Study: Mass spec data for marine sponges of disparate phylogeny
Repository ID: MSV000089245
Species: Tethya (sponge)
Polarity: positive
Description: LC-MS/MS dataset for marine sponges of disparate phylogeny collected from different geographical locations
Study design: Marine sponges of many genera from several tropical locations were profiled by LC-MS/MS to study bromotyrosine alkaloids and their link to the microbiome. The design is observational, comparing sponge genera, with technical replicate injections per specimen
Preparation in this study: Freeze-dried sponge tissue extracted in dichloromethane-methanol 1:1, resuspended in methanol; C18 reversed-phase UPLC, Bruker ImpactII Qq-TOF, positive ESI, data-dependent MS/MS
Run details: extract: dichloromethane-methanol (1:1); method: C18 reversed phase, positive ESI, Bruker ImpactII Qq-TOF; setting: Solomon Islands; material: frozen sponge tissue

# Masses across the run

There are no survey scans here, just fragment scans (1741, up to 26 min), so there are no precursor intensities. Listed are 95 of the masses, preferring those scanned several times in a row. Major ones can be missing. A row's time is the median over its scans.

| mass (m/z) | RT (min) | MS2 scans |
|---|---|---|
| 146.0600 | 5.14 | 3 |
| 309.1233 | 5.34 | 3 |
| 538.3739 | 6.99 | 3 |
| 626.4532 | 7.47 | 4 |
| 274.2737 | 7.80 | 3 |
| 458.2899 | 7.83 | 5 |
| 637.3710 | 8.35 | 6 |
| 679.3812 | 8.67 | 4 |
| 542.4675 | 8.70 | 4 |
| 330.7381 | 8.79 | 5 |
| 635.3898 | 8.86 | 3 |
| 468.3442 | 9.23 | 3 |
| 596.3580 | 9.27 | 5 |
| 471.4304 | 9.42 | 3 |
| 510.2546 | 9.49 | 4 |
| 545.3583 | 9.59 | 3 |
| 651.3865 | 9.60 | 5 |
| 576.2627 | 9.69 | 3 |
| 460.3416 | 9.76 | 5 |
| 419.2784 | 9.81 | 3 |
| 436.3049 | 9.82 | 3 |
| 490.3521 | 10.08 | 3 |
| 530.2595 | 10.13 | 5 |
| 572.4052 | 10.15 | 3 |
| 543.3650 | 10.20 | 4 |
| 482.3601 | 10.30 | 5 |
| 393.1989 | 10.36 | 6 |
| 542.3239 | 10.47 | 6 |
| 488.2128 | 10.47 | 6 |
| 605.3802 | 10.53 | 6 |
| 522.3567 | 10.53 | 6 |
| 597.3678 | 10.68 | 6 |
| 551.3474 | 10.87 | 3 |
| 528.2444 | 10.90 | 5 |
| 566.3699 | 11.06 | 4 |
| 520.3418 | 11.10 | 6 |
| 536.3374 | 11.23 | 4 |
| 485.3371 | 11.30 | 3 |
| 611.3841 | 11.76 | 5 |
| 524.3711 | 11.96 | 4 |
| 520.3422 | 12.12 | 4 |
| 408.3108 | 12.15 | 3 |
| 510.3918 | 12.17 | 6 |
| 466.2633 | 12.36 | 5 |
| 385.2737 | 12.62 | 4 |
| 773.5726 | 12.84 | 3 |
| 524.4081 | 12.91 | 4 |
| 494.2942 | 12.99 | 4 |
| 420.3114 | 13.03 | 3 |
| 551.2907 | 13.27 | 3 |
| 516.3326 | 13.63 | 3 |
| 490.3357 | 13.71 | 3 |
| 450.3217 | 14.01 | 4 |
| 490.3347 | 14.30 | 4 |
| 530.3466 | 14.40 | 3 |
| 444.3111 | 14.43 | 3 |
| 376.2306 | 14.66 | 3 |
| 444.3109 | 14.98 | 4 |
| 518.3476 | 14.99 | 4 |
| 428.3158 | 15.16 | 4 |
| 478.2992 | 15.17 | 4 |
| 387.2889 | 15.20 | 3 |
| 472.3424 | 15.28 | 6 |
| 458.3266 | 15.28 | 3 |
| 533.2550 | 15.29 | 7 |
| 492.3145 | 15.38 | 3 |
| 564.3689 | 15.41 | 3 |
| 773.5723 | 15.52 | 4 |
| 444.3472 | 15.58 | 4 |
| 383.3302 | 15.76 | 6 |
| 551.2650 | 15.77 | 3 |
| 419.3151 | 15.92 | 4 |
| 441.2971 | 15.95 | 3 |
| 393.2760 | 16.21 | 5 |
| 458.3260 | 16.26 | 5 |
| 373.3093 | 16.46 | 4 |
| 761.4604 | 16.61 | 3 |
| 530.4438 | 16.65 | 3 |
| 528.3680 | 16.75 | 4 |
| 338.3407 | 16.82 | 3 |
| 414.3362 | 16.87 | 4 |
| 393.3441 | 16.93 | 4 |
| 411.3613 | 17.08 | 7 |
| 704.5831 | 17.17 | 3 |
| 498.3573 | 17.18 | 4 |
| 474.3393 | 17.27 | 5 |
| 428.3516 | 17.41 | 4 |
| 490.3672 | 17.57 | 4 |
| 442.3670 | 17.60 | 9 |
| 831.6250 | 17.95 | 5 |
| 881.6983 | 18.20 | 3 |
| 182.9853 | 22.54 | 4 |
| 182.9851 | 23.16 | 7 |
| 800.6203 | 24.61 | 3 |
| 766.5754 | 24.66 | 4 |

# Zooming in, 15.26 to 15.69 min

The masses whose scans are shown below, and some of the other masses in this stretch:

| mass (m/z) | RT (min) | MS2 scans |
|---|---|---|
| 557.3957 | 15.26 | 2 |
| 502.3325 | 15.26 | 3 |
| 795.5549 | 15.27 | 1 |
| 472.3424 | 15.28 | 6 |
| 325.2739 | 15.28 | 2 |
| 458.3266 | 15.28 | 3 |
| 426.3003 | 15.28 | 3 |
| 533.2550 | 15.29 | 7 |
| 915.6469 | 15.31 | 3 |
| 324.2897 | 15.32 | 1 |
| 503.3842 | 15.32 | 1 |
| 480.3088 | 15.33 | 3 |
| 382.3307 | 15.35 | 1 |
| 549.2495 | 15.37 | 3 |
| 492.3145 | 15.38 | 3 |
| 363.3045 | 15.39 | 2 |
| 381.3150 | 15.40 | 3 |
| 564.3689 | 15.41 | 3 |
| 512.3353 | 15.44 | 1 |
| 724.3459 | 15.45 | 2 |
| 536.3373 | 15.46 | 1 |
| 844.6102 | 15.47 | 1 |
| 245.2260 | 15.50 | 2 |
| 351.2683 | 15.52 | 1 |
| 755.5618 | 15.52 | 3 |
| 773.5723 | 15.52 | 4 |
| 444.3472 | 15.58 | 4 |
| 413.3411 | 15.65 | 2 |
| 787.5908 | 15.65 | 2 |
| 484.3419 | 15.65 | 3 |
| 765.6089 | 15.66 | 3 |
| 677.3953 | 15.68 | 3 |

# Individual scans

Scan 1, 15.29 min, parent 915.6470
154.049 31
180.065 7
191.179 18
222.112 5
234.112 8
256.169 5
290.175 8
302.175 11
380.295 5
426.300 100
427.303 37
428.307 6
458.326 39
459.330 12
The ion is C56H87N2O8+. Estimated probability 0.94.
Peak formulas, by exact mass: 154.049: C7H8NO3+ | 180.065: C9H10NO3+ | 191.179: C14H23+ | 222.112: C12H16NO3+ | 234.112: C13H16NO3+ | 256.169: C17H22NO+ | 290.175: C17H24NO3+ | 302.175: C18H24NO3+ | 380.295: C26H38NO+ | 426.300: C27H40NO3+ | 458.326: C28H44NO4+

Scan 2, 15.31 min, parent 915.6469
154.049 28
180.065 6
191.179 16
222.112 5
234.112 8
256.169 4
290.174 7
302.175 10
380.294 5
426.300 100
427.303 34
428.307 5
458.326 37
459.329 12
The ion is C56H87N2O8+. Estimated probability 0.94.
Peak formulas, by exact mass: 154.049: C7H8NO3+ | 180.065: C9H10NO3+ | 191.179: C14H23+ | 222.112: C12H16NO3+ | 234.112: C13H16NO3+ | 256.169: C17H22NO+ | 290.174: C17H24NO3+ | 302.175: C18H24NO3+ | 380.294: C26H38NO+ | 426.300: C27H40NO3+ | 458.326: C28H44NO4+

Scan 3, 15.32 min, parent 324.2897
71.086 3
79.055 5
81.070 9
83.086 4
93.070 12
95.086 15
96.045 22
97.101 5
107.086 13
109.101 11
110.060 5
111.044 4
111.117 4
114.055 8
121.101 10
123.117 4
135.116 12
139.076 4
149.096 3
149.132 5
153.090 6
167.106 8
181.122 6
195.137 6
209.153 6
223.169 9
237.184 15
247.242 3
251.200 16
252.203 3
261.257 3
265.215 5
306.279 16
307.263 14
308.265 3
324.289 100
Likely formula C20H37NO2 ([M+H]+, ion C20H38NO2+). Estimated probability 0.86.
Peak formulas, by exact mass: 71.086: C5H11+ | 79.055: C6H7+ | 81.070: C6H9+ | 83.086: C6H11+ | 93.070: C7H9+ | 95.086: C7H11+ | 96.045: C5H6NO+ | 97.101: C7H13+ | 107.086: C8H11+ | 109.101: C8H13+ | 110.060: C6H8NO+ | 111.044: C6H7O2+ | 111.117: C8H15+ | 114.055: C5H8NO2+ | 139.076: C8H11O2+ (C12H27N lost) | 149.096: C10H13O+ | 149.132: C11H17+ (C9H21NO2 lost) | 153.090: C9H13O2+ (C11H25N lost) | 167.106: C10H15O2+ (C10H23N lost) | 181.122: C11H17O2+ (C9H21N lost) | 195.137: C12H19O2+ (C8H19N lost) | 209.153: C13H21O2+ (C7H17N lost) | 223.169: C14H23O2+ (C6H15N lost) | 237.184: C15H25O2+ (C5H13N lost) | 247.242: C18H31+ (C2H7NO2 lost) | 251.200: C16H27O2+ (C4H11N lost) | 261.257: C19H33+ (CH5NO2 lost) | 265.215: C17H29O2+ (C3H9N lost) | 306.279: C20H36NO+ (H2O lost) | 307.263: C20H35O2+ (NH3 lost) | 324.289: C20H38NO2+ (precursor)

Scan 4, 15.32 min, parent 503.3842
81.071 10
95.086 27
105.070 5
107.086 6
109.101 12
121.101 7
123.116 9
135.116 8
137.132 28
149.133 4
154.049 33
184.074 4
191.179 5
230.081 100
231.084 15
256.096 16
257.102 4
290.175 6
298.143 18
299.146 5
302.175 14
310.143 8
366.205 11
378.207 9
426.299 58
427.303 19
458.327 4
Small ions: 109.101 C8H13+, 107.086 C8H11+, 95.086 C7H11+, 81.071 C6H9+.

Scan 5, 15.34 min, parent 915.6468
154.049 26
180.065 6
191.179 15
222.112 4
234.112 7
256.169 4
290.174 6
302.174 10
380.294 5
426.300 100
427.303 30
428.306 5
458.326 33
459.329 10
The ion is C56H87N2O8+. Estimated probability 0.94.
Peak formulas, by exact mass: 154.049: C7H8NO3+ | 180.065: C9H10NO3+ | 191.179: C14H23+ | 222.112: C12H16NO3+ | 234.112: C13H16NO3+ | 256.169: C17H22NO+ | 290.174: C17H24NO3+ | 302.174: C18H24NO3+ | 380.294: C26H38NO+ | 426.300: C27H40NO3+ | 458.326: C28H44NO4+

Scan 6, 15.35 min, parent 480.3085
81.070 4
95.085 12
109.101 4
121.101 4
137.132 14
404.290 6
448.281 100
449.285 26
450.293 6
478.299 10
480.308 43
Likely formula C28H43NO4 ([M+Na]+, ion C28H43NNaO4+). This ion alone may not settle the call. Estimated probability 0.80.
Peak formulas, by exact mass: 81.070: C6H9+ | 95.085: C7H11+ | 109.101: C8H13+ | 404.290: C26H39NNaO+ (C2H4O3 lost) | 448.281: C27H39NNaO3+ (CH4O lost) | 480.308: C28H43NNaO4+ (precursor)

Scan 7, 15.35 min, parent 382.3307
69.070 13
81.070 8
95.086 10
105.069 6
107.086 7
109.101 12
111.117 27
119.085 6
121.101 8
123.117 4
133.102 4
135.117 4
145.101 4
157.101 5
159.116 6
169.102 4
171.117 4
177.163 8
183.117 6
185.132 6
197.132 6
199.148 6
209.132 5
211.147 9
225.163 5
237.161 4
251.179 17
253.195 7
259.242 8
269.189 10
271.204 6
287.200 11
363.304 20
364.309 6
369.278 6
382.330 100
Small ions: 171.117 C13H15+, 169.102 C13H13+, 157.101 C12H13+, 145.101 C11H13+, 133.102 C10H13+, 119.085 C9H11+, 111.117 C8H15+, 109.101 C8H13+, 107.086 C8H11+, 95.086 C7H11+, 81.070 C6H9+, 69.070 C5H9+.

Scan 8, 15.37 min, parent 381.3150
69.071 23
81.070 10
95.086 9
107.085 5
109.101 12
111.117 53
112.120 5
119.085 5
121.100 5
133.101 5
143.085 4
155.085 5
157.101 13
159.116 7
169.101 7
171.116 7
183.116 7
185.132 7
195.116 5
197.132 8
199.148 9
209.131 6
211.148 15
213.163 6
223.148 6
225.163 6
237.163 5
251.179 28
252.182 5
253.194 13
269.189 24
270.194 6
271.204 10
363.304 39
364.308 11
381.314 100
The ion is C27H41O+. Estimated probability 1.00.
Peak formulas, by exact mass: 69.071: C5H9+ | 81.070: C6H9+ | 95.086: C7H11+ | 107.085: C8H11+ | 109.101: C8H13+ | 111.117: C8H15+ | 119.085: C9H11+ | 133.101: C10H13+ | 143.085: C11H11+ | 155.085: C12H11+ | 157.101: C12H13+ | 159.116: C12H15+ | 169.101: C13H13+ | 171.116: C13H15+ | 183.116: C14H15+ (C13H26O lost) | 185.132: C14H17+ (C13H24O lost) | 195.116: C15H15+ (C12H26O lost) | 197.132: C15H17+ (C12H24O lost) | 199.148: C15H19+ (C12H22O lost) | 209.131: C16H17+ (C11H24O lost) | 211.148: C16H19+ (C11H22O lost) | 213.163: C16H21+ (C11H20O lost) | 223.148: C17H19+ (C10H22O lost) | 225.163: C17H21+ (C10H20O lost) | 237.163: C18H21+ (C9H20O lost) | 251.179: C19H23+ (C8H18O lost) | 253.194: C19H25+ (C8H16O lost) | 269.189: C19H25O+ (C8H16 lost) | 271.204: C19H27O+ (C8H14 lost) | 363.304: C27H39+ (H2O lost) | 381.314: C27H41O+ (precursor)

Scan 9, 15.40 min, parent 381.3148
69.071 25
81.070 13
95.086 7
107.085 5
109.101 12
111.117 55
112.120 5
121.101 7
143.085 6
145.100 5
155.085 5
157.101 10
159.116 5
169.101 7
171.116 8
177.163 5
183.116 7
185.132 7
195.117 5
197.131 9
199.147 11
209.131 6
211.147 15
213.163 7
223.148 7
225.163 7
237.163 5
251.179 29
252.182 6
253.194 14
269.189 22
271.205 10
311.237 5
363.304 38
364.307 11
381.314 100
The ion is C27H41O+. Estimated probability 1.00.
Peak formulas, by exact mass: 69.071: C5H9+ | 81.070: C6H9+ | 95.086: C7H11+ | 107.085: C8H11+ | 109.101: C8H13+ | 111.117: C8H15+ | 143.085: C11H11+ | 145.100: C11H13+ | 155.085: C12H11+ | 157.101: C12H13+ | 159.116: C12H15+ | 169.101: C13H13+ | 171.116: C13H15+ | 177.163: C13H21+ | 183.116: C14H15+ (C13H26O lost) | 185.132: C14H17+ (C13H24O lost) | 195.117: C15H15+ (C12H26O lost) | 197.131: C15H17+ (C12H24O lost) | 199.147: C15H19+ (C12H22O lost) | 209.131: C16H17+ (C11H24O lost) | 211.147: C16H19+ (C11H22O lost) | 213.163: C16H21+ (C11H20O lost) | 223.148: C17H19+ (C10H22O lost) | 225.163: C17H21+ (C10H20O lost) | 237.163: C18H21+ (C9H20O lost) | 251.179: C19H23+ (C8H18O lost) | 253.194: C19H25+ (C8H16O lost) | 269.189: C19H25O+ (C8H16 lost) | 271.205: C19H27O+ (C8H14 lost) | 311.237: C22H31O+ (C5H10 lost) | 363.304: C27H39+ (H2O lost) | 381.314: C27H41O+ (precursor)

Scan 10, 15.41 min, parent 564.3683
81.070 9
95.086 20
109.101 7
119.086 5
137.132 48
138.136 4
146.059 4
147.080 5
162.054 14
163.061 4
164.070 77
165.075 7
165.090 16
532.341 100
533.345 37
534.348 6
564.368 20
Mass differences fit CH4O to 532.341. Small ions: 109.101 C8H13+, 95.086 C7H11+, 81.070 C6H9+. Ranked ion formulas (unconfirmed): C28H55NO8P+, score 0.14.

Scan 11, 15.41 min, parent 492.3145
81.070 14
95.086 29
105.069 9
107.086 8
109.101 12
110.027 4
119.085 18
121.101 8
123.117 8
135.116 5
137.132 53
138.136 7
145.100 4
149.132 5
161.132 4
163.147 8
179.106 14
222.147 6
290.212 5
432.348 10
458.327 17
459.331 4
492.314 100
Best ion formula, uncertain: C28H46NO4S+. Estimated probability 0.63.
Peak formulas, by exact mass: 81.070: C6H9+ | 95.086: C7H11+ | 105.069: C8H9+ | 107.086: C8H11+ | 109.101: C8H13+ | 110.027: C2H8NO2S+ | 119.085: C9H11+ | 145.100: C11H13+ | 149.132: C11H17+ | 161.132: C12H17+ | 163.147: C12H19+ | 179.106: C11H15O2+ | 222.147: C13H20NO2+ | 290.212: C18H28NO2+ | 432.348: C27H46NO3+ (COS lost) | 458.327: C28H44NO4+ (H2S lost) | 492.314: C28H46NO4S+ (precursor)

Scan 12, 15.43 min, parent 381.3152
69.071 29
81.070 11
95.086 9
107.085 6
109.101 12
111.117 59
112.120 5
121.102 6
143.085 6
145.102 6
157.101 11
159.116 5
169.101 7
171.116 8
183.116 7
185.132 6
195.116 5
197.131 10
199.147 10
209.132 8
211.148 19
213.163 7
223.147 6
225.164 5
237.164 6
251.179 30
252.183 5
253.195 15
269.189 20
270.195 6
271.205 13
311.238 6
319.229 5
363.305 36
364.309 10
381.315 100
The ion is C27H41O+. Estimated probability 1.00. Class: Steroids and steroid derivatives.
Peak formulas, by exact mass: 69.071: C5H9+ | 81.070: C6H9+ | 95.086: C7H11+ | 107.085: C8H11+ | 109.101: C8H13+ | 111.117: C8H15+ | 143.085: C11H11+ | 145.102: C11H13+ | 157.101: C12H13+ | 159.116: C12H15+ | 169.101: C13H13+ | 171.116: C13H15+ | 183.116: C14H15+ (C13H26O lost) | 185.132: C14H17+ (C13H24O lost) | 195.116: C15H15+ (C12H26O lost) | 197.131: C15H17+ (C12H24O lost) | 199.147: C15H19+ (C12H22O lost) | 209.132: C16H17+ (C11H24O lost) | 211.148: C16H19+ (C11H22O lost) | 213.163: C16H21+ (C11H20O lost) | 223.147: C17H19+ (C10H22O lost) | 225.164: C17H21+ (C10H20O lost) | 237.164: C18H21+ (C9H20O lost) | 251.179: C19H23+ (C8H18O lost) | 253.195: C19H25+ (C8H16O lost) | 269.189: C19H25O+ (C8H16 lost) | 271.205: C19H27O+ (C8H14 lost) | 311.238: C22H31O+ (C5H10 lost) | 363.305: C27H39+ (H2O lost) | 381.315: C27H41O+ (precursor)

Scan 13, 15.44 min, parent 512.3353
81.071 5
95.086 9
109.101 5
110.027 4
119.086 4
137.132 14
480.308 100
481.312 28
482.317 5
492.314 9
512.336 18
Mass differences fit CH4O to 480.308. Small ions: 95.086 C7H11+.

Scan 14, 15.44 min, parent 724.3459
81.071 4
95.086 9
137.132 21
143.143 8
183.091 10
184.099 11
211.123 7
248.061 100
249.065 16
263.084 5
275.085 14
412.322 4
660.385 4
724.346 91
Small ions: 95.086 C7H11+.

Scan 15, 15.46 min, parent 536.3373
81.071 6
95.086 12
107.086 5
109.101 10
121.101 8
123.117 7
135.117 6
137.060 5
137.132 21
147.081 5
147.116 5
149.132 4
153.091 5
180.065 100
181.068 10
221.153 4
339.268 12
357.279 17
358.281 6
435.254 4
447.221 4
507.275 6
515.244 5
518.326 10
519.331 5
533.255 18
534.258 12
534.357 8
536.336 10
Mass differences fit H2O to 518.326. Ranked ion formulas (unconfirmed): C33H46NO5+, score 0.70; C30H50NO5S+, score 0.16. Assuming C33H46NO5+: assigned ions: 518.326 C33H44NO4+, 435.254 C28H35O4+, 357.279 C24H37O2+, 339.268 C24H35O+, 221.153 C14H21O2+, 180.065 C9H10NO3+, 153.091 C9H13O2+, 149.132 C11H17+, 147.116 C11H15+, 147.081 C10H11O+, 137.060 C8H9O2+, 109.101 C8H13+, 107.086 C8H11+, 95.086 C7H11+, 81.071 C6H9+.

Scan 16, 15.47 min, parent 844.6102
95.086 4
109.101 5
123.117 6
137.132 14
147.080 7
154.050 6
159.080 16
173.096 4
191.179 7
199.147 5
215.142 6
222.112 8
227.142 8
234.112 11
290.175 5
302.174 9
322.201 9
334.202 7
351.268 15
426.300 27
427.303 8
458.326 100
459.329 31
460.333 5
Not annotated.

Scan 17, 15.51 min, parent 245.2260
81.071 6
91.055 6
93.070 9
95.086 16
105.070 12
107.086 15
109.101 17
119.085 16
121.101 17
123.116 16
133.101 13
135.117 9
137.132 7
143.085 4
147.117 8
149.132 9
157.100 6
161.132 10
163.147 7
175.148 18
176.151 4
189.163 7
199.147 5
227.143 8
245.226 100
The ion is C18H29+. Estimated probability 1.00.
Peak formulas, by exact mass: 81.071: C6H9+ (C12H20 lost) | 91.055: C7H7+ (C11H22 lost) | 93.070: C7H9+ (C11H20 lost) | 95.086: C7H11+ (C11H18 lost) | 105.070: C8H9+ (C10H20 lost) | 107.086: C8H11+ (C10H18 lost) | 109.101: C8H13+ (C10H16 lost) | 119.085: C9H11+ (C9H18 lost) | 133.101: C10H13+ (C8H16 lost) | 147.117: C11H15+ (C7H14 lost) | 149.132: C11H17+ (C7H12 lost) | 161.132: C12H17+ (C6H12 lost) | 163.147: C12H19+ (C6H10 lost) | 175.148: C13H19+ (C5H10 lost) | 189.163: C14H21+ (C4H8 lost) | 245.226: C18H29+ (precursor)

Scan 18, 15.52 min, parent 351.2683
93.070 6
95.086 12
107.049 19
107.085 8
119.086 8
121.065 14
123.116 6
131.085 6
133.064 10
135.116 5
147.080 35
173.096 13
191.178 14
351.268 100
The ion is C25H35O+. Estimated probability 0.90.
Peak formulas, by exact mass: 93.070: C7H9+ | 95.086: C7H11+ | 107.049: C7H7O+ | 107.085: C8H11+ | 119.086: C9H11+ | 121.065: C8H9O+ | 131.085: C10H11+ | 133.064: C9H9O+ | 147.080: C10H11O+ | 173.096: C12H13O+ (C13H22 lost) | 191.178: C14H23+ (C11H12O lost) | 351.268: C25H35O+ (precursor)

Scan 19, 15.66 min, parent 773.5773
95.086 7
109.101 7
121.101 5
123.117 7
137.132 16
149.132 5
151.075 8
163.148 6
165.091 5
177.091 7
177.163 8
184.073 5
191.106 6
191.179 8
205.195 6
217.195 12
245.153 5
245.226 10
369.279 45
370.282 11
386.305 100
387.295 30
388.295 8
The ion is C50H77O6+. Estimated probability 0.97.
Peak formulas, by exact mass: 95.086: C7H11+ | 109.101: C8H13+ | 149.132: C11H17+ | 151.075: C9H11O2+ | 163.148: C12H19+ | 165.091: C10H13O2+ | 177.091: C11H13O2+ | 177.163: C13H21+ | 191.106: C12H15O2+ | 191.179: C14H23+ | 205.195: C15H25+ | 217.195: C16H25+ | 245.153: C16H21O2+ | 245.226: C18H29+ | 369.279: C25H37O2+

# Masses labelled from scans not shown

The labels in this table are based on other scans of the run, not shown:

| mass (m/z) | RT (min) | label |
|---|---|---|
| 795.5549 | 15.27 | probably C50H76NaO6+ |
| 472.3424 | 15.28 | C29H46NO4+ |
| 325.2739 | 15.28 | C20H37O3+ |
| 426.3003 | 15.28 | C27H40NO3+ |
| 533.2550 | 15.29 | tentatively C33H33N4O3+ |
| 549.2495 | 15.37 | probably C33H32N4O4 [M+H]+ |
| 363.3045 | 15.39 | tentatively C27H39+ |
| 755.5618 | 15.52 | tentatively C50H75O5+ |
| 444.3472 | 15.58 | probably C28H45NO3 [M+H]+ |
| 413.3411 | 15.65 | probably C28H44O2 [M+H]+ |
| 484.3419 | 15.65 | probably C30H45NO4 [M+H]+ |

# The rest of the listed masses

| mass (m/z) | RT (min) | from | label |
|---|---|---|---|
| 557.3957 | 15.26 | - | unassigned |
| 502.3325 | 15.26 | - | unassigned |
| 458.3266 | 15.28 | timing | probably [M+H]+ of the molecule that gives 480.3088 (C28H43NO4) |
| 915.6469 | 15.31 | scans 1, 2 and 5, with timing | probably [2M+H]+ of the molecule that gives 480.3088 (C28H43NO4) |
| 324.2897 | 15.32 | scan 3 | probably C20H37NO2 [M+H]+ |
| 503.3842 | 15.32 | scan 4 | unassigned |
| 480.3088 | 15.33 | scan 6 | probably C28H43NO4 [M+Na]+ |
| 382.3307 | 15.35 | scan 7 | unassigned |
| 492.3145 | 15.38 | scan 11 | tentatively C28H46NO4S+ |
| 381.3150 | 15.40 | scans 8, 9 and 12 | C27H41O+ |
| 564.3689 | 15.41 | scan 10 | unassigned |
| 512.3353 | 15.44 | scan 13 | unassigned |
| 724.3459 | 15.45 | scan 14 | unassigned |
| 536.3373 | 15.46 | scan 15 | unassigned |
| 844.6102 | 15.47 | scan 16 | unassigned |
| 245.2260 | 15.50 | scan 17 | C18H29+ |
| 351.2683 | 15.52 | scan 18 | C25H35O+ |
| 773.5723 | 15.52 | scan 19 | C50H77O6+ |
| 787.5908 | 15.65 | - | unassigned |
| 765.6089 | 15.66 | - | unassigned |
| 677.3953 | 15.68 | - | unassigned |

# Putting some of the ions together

- At 15.33 min, 3 masses probably come from one molecule, C28H43NO4: 480.3088 [M+Na]+, 458.3266 [M+H]+ and 915.6469 [2M+H]+.